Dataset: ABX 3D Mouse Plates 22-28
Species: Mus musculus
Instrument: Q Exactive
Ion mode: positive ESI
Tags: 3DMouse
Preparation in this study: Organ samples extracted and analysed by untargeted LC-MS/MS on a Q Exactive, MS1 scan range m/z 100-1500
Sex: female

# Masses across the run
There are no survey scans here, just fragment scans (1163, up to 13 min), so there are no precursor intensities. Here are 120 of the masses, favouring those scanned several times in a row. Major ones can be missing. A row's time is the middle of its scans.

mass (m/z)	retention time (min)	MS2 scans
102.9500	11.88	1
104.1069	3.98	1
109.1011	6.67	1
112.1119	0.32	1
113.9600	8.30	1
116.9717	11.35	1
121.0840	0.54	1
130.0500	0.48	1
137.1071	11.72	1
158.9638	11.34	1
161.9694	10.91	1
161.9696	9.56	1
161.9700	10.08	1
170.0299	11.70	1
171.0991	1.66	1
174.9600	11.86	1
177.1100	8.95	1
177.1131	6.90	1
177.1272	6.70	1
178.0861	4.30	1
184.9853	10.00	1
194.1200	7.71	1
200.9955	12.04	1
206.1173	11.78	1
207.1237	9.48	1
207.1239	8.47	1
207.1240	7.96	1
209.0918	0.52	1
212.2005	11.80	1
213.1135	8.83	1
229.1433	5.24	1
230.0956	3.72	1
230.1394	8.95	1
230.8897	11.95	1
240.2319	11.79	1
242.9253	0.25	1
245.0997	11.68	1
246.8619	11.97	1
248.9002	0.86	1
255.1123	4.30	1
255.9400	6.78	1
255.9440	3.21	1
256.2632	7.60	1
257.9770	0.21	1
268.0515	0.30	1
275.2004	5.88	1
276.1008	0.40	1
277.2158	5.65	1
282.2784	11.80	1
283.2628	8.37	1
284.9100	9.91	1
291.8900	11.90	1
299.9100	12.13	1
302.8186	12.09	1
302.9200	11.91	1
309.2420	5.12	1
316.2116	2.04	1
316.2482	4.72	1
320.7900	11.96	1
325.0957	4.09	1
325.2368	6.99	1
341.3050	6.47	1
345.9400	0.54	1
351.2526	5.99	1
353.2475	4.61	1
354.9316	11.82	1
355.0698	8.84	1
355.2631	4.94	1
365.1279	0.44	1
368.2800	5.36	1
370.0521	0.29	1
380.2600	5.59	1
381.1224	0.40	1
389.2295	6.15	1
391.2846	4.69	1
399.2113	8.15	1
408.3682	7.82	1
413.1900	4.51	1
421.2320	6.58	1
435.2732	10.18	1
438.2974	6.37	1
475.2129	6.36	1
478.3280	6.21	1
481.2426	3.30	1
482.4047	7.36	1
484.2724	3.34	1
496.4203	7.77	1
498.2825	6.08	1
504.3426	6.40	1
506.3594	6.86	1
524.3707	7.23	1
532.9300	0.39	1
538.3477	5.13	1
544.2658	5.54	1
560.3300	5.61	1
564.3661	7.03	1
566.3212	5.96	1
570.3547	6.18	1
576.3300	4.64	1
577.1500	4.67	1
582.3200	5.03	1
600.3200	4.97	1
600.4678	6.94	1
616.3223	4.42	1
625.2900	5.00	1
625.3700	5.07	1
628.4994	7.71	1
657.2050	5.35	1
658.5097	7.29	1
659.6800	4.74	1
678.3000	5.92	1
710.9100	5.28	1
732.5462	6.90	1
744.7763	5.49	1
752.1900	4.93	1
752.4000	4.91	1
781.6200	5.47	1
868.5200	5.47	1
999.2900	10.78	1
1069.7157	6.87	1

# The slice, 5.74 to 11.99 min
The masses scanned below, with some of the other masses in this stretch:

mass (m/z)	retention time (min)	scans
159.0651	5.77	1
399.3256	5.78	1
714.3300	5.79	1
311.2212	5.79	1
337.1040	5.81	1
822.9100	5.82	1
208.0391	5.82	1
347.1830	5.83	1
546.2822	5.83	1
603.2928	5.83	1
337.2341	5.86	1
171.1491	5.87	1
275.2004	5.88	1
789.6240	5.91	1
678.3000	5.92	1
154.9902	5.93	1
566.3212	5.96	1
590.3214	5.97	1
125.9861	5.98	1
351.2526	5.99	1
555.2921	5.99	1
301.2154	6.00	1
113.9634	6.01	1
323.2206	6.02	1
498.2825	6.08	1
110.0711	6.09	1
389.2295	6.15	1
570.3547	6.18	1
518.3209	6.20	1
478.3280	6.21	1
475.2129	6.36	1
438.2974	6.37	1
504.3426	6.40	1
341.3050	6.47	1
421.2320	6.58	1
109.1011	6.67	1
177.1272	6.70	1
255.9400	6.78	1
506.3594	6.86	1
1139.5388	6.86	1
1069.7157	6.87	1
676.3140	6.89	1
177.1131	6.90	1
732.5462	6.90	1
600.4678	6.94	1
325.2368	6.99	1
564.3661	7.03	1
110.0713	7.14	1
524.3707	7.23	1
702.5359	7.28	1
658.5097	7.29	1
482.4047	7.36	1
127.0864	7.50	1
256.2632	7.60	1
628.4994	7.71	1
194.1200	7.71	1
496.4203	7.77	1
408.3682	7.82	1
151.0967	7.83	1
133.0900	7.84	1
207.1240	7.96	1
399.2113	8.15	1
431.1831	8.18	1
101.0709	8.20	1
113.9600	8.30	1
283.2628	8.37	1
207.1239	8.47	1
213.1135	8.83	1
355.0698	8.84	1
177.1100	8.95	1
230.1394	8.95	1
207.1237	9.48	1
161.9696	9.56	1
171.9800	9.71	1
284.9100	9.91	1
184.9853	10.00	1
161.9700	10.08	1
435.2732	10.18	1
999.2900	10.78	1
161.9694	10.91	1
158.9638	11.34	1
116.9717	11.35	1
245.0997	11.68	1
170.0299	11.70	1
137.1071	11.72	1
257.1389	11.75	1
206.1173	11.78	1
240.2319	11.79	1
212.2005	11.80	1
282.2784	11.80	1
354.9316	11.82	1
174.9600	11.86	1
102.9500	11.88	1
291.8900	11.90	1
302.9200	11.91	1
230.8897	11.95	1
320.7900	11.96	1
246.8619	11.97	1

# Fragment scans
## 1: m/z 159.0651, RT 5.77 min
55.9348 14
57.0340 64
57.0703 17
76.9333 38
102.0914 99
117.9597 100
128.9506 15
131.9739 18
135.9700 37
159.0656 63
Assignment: Tentative composition C7H11O4+. This scan alone may not settle the call.

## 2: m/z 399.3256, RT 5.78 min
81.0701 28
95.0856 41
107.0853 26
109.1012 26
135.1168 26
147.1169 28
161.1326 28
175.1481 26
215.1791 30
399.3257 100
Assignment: Composition C27H43O2+; not identified further. Estimated probability 1.00. Class: Steroids and steroid derivatives.
Assigned peaks: 399.3257 C27H43O2+ (precursor); 215.1791 C16H23+; 175.1481 C13H19+; 161.1326 C12H17+; 147.1169 C11H15+; 135.1168 C10H15+; 109.1012 C8H13+; 107.0853 C8H11+; 95.0856 C7H11+; 81.0701 C6H9+
Candidates, with the chance of each: 3-hydroxy-5-cholestenoic acid, CC(CCCC(C)C1CCC2C3CC=C4CC(O)CCC4(C)C3CCC12C)C(=O)O as [M+H-H2O]+ (0.07); 3beta,7beta-Dihydroxy-5beta-cholestan-26-oic acid, CC(CCCC(C)C1CCC2C3C(O)CC4CC(O)CCC4(C)C3CCC12C)C(=O)O as [M+H-2H2O]+ (0.06); other (0.87)

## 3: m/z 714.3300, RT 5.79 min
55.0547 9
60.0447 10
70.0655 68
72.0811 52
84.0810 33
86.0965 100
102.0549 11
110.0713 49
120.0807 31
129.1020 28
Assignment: Small ions: 129.1020 C6H13N2O+, 120.0807 C8H10N+, 110.0713 C5H8N3+, 102.0549 C4H8NO2+, 86.0965 C5H12N+, 84.0810 C5H10N+, 72.0811 C4H10N+, 70.0655 C4H8N+, 60.0447 C2H6NO+, 55.0547 C4H7+.

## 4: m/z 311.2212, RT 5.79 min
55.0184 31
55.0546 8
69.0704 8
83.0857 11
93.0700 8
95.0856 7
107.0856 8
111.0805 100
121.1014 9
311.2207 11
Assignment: Composition C18H31O4+; not identified further. This scan alone may not settle the call. Estimated probability 0.92.
Assigned peaks: 311.2207 C18H31O4+ (precursor); 121.1014 C9H13+; 111.0805 C7H11O+; 107.0856 C8H11+; 95.0856 C7H11+; 93.0700 C7H9+; 83.0857 C6H11+; 69.0704 C5H9+; 55.0546 C4H7+; 55.0184 C3H3O+

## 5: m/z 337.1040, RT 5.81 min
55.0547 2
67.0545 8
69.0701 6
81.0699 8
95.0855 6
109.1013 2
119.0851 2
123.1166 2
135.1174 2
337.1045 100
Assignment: C18H18NaO5+; most likely C18H18O5 as [M+Na]+. No structure assigned. Estimated probability 0.73.
Assigned peaks: 337.1045 C18H18NaO5+ (precursor); 135.1174 C10H15+; 119.0851 C9H11+; 109.1013 C8H13+; 95.0855 C7H11+; 81.0699 C6H9+; 69.0701 C5H9+; 67.0545 C5H7+; 55.0547 C4H7+

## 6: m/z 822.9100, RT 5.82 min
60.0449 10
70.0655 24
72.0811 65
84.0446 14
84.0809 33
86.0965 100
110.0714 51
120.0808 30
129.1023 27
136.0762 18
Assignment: Small ions: 136.0762 C8H10NO+, 129.1023 C6H13N2O+, 120.0808 C8H10N+, 110.0714 C5H8N3+, 86.0965 C5H12N+, 84.0809 C5H10N+, 84.0446 C4H6NO+, 72.0811 C4H10N+, 70.0655 C4H8N+, 60.0449 C2H6NO+.

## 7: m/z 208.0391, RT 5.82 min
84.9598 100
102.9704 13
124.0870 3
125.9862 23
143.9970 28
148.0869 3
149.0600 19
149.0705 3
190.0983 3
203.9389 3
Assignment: Reads as inorganic or metal-containing ion. Estimated probability 0.80.

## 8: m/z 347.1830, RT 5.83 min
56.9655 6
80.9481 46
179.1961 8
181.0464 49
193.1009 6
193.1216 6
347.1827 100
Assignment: C18H28NaO5+; most likely C18H28O5 as [M+Na]+. No structure assigned. This ion alone may not settle the call. Estimated probability 0.72.
Assigned peaks: 347.1827 C18H28NaO5+ (precursor); 193.1216 C12H17O2+; 193.1009 C15H13+; 181.0464 C7H10NaO4+

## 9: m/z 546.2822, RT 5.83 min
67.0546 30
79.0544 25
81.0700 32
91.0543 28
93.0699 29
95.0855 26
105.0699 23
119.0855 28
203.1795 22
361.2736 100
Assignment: A weak lead: LPS 20:4, C26H44NO9P, [M+H]+. Estimated probability 0.54.
Assigned peaks: 361.2736 C23H37O3+; 203.1795 C15H23+; 119.0855 C9H11+; 105.0699 C8H9+; 95.0855 C7H11+; 93.0699 C7H9+; 91.0543 C7H7+; 81.0700 C6H9+; 79.0544 C6H7+; 67.0546 C5H7+

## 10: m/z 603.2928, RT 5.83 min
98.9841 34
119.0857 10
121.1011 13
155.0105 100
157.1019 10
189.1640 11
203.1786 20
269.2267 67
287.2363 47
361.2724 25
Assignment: Tentative composition C29H48O11P+. Estimated probability 0.69.
Assigned peaks: 287.2363 C20H31O+; 269.2267 C20H29+; 203.1786 C15H23+; 189.1640 C14H21+; 157.1019 C12H13+; 155.0105 C3H8O5P+; 121.1011 C9H13+; 119.0857 C9H11+; 98.9841 H4O4P+

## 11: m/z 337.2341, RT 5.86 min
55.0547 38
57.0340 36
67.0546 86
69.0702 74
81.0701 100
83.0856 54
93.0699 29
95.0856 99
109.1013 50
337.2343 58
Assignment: Tentative composition C18H34NaO4+. Estimated probability 0.53.
Assigned peaks: 337.2343 C18H34NaO4+ (precursor); 109.1013 C8H13+; 95.0856 C7H11+; 93.0699 C7H9+; 83.0856 C6H11+; 81.0701 C6H9+; 69.0702 C5H9+; 67.0546 C5H7+; 57.0340 C3H5O+; 55.0547 C4H7+

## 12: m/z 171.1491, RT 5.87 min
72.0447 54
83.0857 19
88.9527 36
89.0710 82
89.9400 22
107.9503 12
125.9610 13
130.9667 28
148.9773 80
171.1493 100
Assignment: Composition C9H19N2O+; not identified further.

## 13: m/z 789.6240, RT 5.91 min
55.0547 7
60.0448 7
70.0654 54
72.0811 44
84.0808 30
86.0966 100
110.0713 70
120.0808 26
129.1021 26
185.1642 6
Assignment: Small ions: 129.1021 C6H13N2O+, 120.0808 C8H10N+, 110.0713 C5H8N3+, 86.0966 C5H12N+, 84.0808 C5H10N+, 72.0811 C4H10N+, 70.0654 C4H8N+, 60.0448 C2H6NO+, 55.0547 C4H7+.

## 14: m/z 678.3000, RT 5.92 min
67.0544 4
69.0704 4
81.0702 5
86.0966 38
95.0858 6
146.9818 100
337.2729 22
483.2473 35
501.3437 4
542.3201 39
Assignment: Small ions: 95.0858 C7H11+, 86.0966 C5H12N+, 81.0702 C6H9+. Formula candidates: C32H50NNaO11P+, score 0.10.

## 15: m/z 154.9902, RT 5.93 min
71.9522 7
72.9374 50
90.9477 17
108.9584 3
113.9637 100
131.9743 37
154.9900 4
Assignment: Reads as inorganic or metal-containing ion. Estimated probability 0.80.

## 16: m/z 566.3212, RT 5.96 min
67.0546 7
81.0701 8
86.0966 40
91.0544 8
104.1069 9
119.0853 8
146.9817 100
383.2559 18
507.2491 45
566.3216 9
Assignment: C28H50NNaO7P+; most likely C28H50NO7P as [M+Na]+. No structure assigned. Estimated probability 0.98.
Assigned peaks: 566.3216 C28H50NNaO7P+ (precursor); 507.2491 C25H41NaO7P+ (loss of C3H9N); 146.9817 C2H5NaO4P+; 119.0853 C9H11+; 104.1069 C5H14NO+; 91.0544 C7H7+; 86.0966 C5H12N+; 81.0701 C6H9+; 67.0546 C5H7+

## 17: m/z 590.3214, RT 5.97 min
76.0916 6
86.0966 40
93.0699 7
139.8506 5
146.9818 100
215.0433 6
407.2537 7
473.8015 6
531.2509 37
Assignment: A weak lead: LPC 22:6, C30H50NO7P, [M+Na]+. Estimated probability 0.59.
Assigned peaks: 407.2537 C18H41NaO6P+; 146.9818 C2H5NaO4P+; 93.0699 C7H9+; 86.0966 C5H12N+

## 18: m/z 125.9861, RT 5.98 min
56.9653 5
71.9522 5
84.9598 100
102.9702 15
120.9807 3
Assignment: Probably not a sample metabolite as such: calcium adduct ion, CaC3H4NO2+. Estimated probability 0.65.

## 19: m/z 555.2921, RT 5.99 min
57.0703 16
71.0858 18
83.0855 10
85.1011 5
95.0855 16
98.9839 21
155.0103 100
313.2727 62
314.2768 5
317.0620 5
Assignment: Probably LPI 16:0, C25H49O12P, as [M+H-H2O]+. Estimated probability 0.83.
Assigned peaks: 313.2727 C19H37O3+; 155.0103 C3H8O5P+; 98.9839 H4O4P+; 95.0855 C7H11+; 85.1011 C6H13+; 83.0855 C6H11+; 71.0858 C5H11+; 57.0703 C4H9+

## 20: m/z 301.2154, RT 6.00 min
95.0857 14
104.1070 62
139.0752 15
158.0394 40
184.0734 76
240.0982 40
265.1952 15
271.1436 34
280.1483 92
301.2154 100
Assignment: Losses from the precursor: 2 H2O to 265.1952. Small ions: 95.0857 C7H11+.

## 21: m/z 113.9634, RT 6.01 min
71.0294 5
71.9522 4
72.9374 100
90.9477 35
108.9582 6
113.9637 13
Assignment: Probably not a sample metabolite as such: iron adduct ion, FeC2H4NO+. Estimated probability 0.97.

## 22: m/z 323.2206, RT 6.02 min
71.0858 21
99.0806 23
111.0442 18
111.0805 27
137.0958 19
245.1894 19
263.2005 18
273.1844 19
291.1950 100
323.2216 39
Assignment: C19H31O4+; most likely C19H30O4 as [M+H]+. No structure assigned. Estimated probability 0.81.
Assigned peaks: 323.2216 C19H31O4+ (precursor); 291.1950 C18H27O3+ (loss of CH4O); 273.1844 C18H25O2+; 263.2005 C17H27O2+ (loss of C2H4O2); 245.1894 C17H25O+ (loss of C2H6O3); 137.0958 C9H13O+; 111.0805 C7H11O+; 111.0442 C6H7O2+; 99.0806 C6H11O+; 71.0858 C5H11+

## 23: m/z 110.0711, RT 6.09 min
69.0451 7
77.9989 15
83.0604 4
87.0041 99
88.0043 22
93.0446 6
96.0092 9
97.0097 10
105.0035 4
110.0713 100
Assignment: Tentative composition C5H8N3+. This spectrum alone may not be enough to confirm it. Much of the strong signal is not assigned to this ion.

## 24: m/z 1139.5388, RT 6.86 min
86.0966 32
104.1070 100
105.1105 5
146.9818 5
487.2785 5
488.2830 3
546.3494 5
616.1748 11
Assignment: Small ions: 104.1070 C5H14NO+, 86.0966 C5H12N+.

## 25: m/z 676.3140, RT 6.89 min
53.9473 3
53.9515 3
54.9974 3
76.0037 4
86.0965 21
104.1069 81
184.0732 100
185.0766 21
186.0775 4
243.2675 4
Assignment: Small ions: 104.1069 C5H14NO+, 86.0965 C5H12N+.

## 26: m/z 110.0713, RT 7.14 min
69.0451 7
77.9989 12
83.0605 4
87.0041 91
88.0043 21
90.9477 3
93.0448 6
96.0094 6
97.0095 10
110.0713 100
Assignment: Tentative composition C5H8N3+. This spectrum alone may not be enough to confirm it. Much of the strong signal is not assigned to this ion.

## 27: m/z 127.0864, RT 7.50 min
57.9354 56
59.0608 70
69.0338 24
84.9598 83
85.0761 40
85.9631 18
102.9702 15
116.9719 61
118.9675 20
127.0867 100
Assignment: Tentative composition C6H11N2O+. This spectrum alone may not be enough to confirm it.

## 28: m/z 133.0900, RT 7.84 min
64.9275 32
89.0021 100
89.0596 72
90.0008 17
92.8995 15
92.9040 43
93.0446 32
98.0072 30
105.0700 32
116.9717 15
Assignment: Small ions: 105.0700 C8H9+.

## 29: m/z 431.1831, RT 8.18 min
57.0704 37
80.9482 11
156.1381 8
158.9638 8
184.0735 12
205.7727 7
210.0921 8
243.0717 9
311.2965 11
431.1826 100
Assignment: Small ions: 156.1381 C9H18NO+, 57.0704 C4H9+.

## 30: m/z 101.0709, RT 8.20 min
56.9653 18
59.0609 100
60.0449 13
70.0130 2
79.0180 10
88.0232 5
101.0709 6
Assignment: C4H9N2O+; most likely C4H8N2O as [M+H]+. No structure assigned. Estimated probability 0.79.
Assigned peaks: 101.0709 C4H9N2O+ (precursor); 60.0449 C2H6NO+ (loss of C2H3N); 59.0609 C2H7N2+ (loss of C2H2O)
Candidates for C4H8N2O [M+H]+, with the chance of each: N-(1-aminoethenyl)acetamide, C=C(N)NC(C)=O (0.19); N-(methyliminomethyl)acetamide, CN=CNC(C)=O (0.07); other (0.74)

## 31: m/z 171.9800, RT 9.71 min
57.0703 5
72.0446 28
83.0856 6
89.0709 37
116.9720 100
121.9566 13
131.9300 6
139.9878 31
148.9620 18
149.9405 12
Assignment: No annotation.

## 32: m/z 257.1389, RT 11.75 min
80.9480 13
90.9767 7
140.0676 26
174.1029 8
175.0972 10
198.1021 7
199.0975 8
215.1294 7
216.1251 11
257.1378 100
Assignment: Losses from the precursor: C2H2O to 215.1294. Small ions: 174.1029 C10H12N3+.

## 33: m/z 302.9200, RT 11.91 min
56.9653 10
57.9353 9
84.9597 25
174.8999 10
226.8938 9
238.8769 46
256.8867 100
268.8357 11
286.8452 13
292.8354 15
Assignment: Reads as inorganic or metal-containing ion. Estimated probability 0.80.

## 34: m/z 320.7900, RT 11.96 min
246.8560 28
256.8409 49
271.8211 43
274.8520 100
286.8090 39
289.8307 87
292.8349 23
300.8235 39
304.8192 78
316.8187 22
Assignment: Reads as inorganic or metal-containing ion. Estimated probability 0.80.

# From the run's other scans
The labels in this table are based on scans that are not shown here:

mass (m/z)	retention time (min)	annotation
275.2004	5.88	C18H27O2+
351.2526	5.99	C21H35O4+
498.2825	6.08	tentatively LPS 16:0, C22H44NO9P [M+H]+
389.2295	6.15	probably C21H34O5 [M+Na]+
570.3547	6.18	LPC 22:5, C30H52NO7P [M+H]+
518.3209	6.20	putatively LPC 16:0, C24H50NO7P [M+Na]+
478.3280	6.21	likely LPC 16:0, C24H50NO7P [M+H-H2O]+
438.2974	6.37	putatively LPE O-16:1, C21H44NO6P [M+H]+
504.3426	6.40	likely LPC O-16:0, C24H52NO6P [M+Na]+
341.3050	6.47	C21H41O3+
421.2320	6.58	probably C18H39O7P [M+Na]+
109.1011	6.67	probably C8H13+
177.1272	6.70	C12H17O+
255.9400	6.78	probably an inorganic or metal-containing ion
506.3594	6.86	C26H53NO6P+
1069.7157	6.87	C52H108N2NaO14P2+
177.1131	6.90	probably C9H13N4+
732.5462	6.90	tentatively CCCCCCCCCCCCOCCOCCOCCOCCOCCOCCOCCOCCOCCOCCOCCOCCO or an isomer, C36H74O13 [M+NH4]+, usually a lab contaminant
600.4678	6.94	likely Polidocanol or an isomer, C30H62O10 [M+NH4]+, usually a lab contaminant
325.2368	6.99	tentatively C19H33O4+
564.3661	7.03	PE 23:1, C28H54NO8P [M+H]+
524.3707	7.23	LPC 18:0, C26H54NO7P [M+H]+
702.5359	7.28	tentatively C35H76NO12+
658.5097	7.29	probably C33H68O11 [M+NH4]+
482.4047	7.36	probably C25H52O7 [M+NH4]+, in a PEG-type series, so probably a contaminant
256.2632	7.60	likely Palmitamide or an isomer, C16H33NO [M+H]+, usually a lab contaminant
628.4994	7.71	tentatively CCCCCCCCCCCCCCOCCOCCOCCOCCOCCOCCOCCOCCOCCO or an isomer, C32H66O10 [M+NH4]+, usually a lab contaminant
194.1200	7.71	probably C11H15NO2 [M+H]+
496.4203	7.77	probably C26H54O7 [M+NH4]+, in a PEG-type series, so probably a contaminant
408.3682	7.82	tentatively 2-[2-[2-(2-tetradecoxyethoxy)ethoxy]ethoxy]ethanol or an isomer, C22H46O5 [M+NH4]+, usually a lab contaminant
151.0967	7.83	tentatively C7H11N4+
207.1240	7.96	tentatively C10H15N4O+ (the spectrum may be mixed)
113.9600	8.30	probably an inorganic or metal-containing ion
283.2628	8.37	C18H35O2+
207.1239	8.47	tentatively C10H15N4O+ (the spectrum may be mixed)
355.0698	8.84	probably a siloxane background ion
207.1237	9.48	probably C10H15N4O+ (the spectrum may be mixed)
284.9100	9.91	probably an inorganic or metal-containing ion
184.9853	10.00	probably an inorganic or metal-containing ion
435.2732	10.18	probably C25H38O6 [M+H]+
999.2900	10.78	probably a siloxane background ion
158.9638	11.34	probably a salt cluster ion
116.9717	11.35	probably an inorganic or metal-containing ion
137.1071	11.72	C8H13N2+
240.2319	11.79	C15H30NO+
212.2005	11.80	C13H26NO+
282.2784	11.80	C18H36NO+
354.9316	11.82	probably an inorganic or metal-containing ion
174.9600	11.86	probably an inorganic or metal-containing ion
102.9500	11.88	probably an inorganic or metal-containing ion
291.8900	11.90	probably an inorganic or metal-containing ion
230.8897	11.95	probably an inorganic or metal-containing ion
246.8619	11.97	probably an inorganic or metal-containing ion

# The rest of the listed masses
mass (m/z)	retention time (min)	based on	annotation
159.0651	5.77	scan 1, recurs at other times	tentatively C7H11O4+ (perhaps background, or a peak's tail)
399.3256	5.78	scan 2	C27H43O2+
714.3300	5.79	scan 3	unknown
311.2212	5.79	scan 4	probably C18H31O4+
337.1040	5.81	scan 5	probably C18H18O5 [M+Na]+
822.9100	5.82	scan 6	unknown
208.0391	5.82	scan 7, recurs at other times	probably an inorganic or metal-containing ion (perhaps background, or a peak's tail)
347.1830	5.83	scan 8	probably C18H28O5 [M+Na]+
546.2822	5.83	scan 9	tentatively LPS 20:4, C26H44NO9P [M+H]+
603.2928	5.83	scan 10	tentatively C29H48O11P+
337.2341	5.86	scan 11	tentatively C18H34NaO4+
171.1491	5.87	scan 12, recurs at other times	probably C9H19N2O+ (perhaps background, or a peak's tail)
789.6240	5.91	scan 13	unknown
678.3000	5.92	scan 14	unknown
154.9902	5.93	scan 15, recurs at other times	probably an inorganic or metal-containing ion (perhaps background, or a peak's tail)
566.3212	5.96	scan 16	probably C28H50NO7P [M+Na]+
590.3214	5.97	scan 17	tentatively LPC 22:6, C30H50NO7P [M+Na]+
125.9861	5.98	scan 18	probably a calcium adduct ion
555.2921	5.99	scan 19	likely LPI 16:0, C25H49O12P [M+H-H2O]+
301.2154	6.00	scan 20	unknown
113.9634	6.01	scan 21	probably an iron adduct ion
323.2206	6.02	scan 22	probably C19H30O4 [M+H]+
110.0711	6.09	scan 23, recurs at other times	tentatively C5H8N3+ (the spectrum may be mixed) (perhaps background, or a peak's tail)
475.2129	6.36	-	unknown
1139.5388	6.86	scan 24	unknown
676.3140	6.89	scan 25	unknown
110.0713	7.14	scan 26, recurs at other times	tentatively C5H8N3+ (the spectrum may be mixed) (perhaps background, or a peak's tail)
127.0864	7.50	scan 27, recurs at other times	tentatively C6H11N2O+ (perhaps background, or a peak's tail)
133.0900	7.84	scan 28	unknown
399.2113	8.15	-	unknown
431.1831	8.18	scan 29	unknown
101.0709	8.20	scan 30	probably C4H8N2O [M+H]+
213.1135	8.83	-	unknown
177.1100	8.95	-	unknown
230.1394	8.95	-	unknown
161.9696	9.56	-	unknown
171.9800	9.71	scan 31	unknown
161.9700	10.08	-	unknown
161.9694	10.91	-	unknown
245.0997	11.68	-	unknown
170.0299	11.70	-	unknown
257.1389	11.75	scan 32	unknown
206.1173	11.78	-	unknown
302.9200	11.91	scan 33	probably an inorganic or metal-containing ion
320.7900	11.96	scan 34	probably an inorganic or metal-containing ion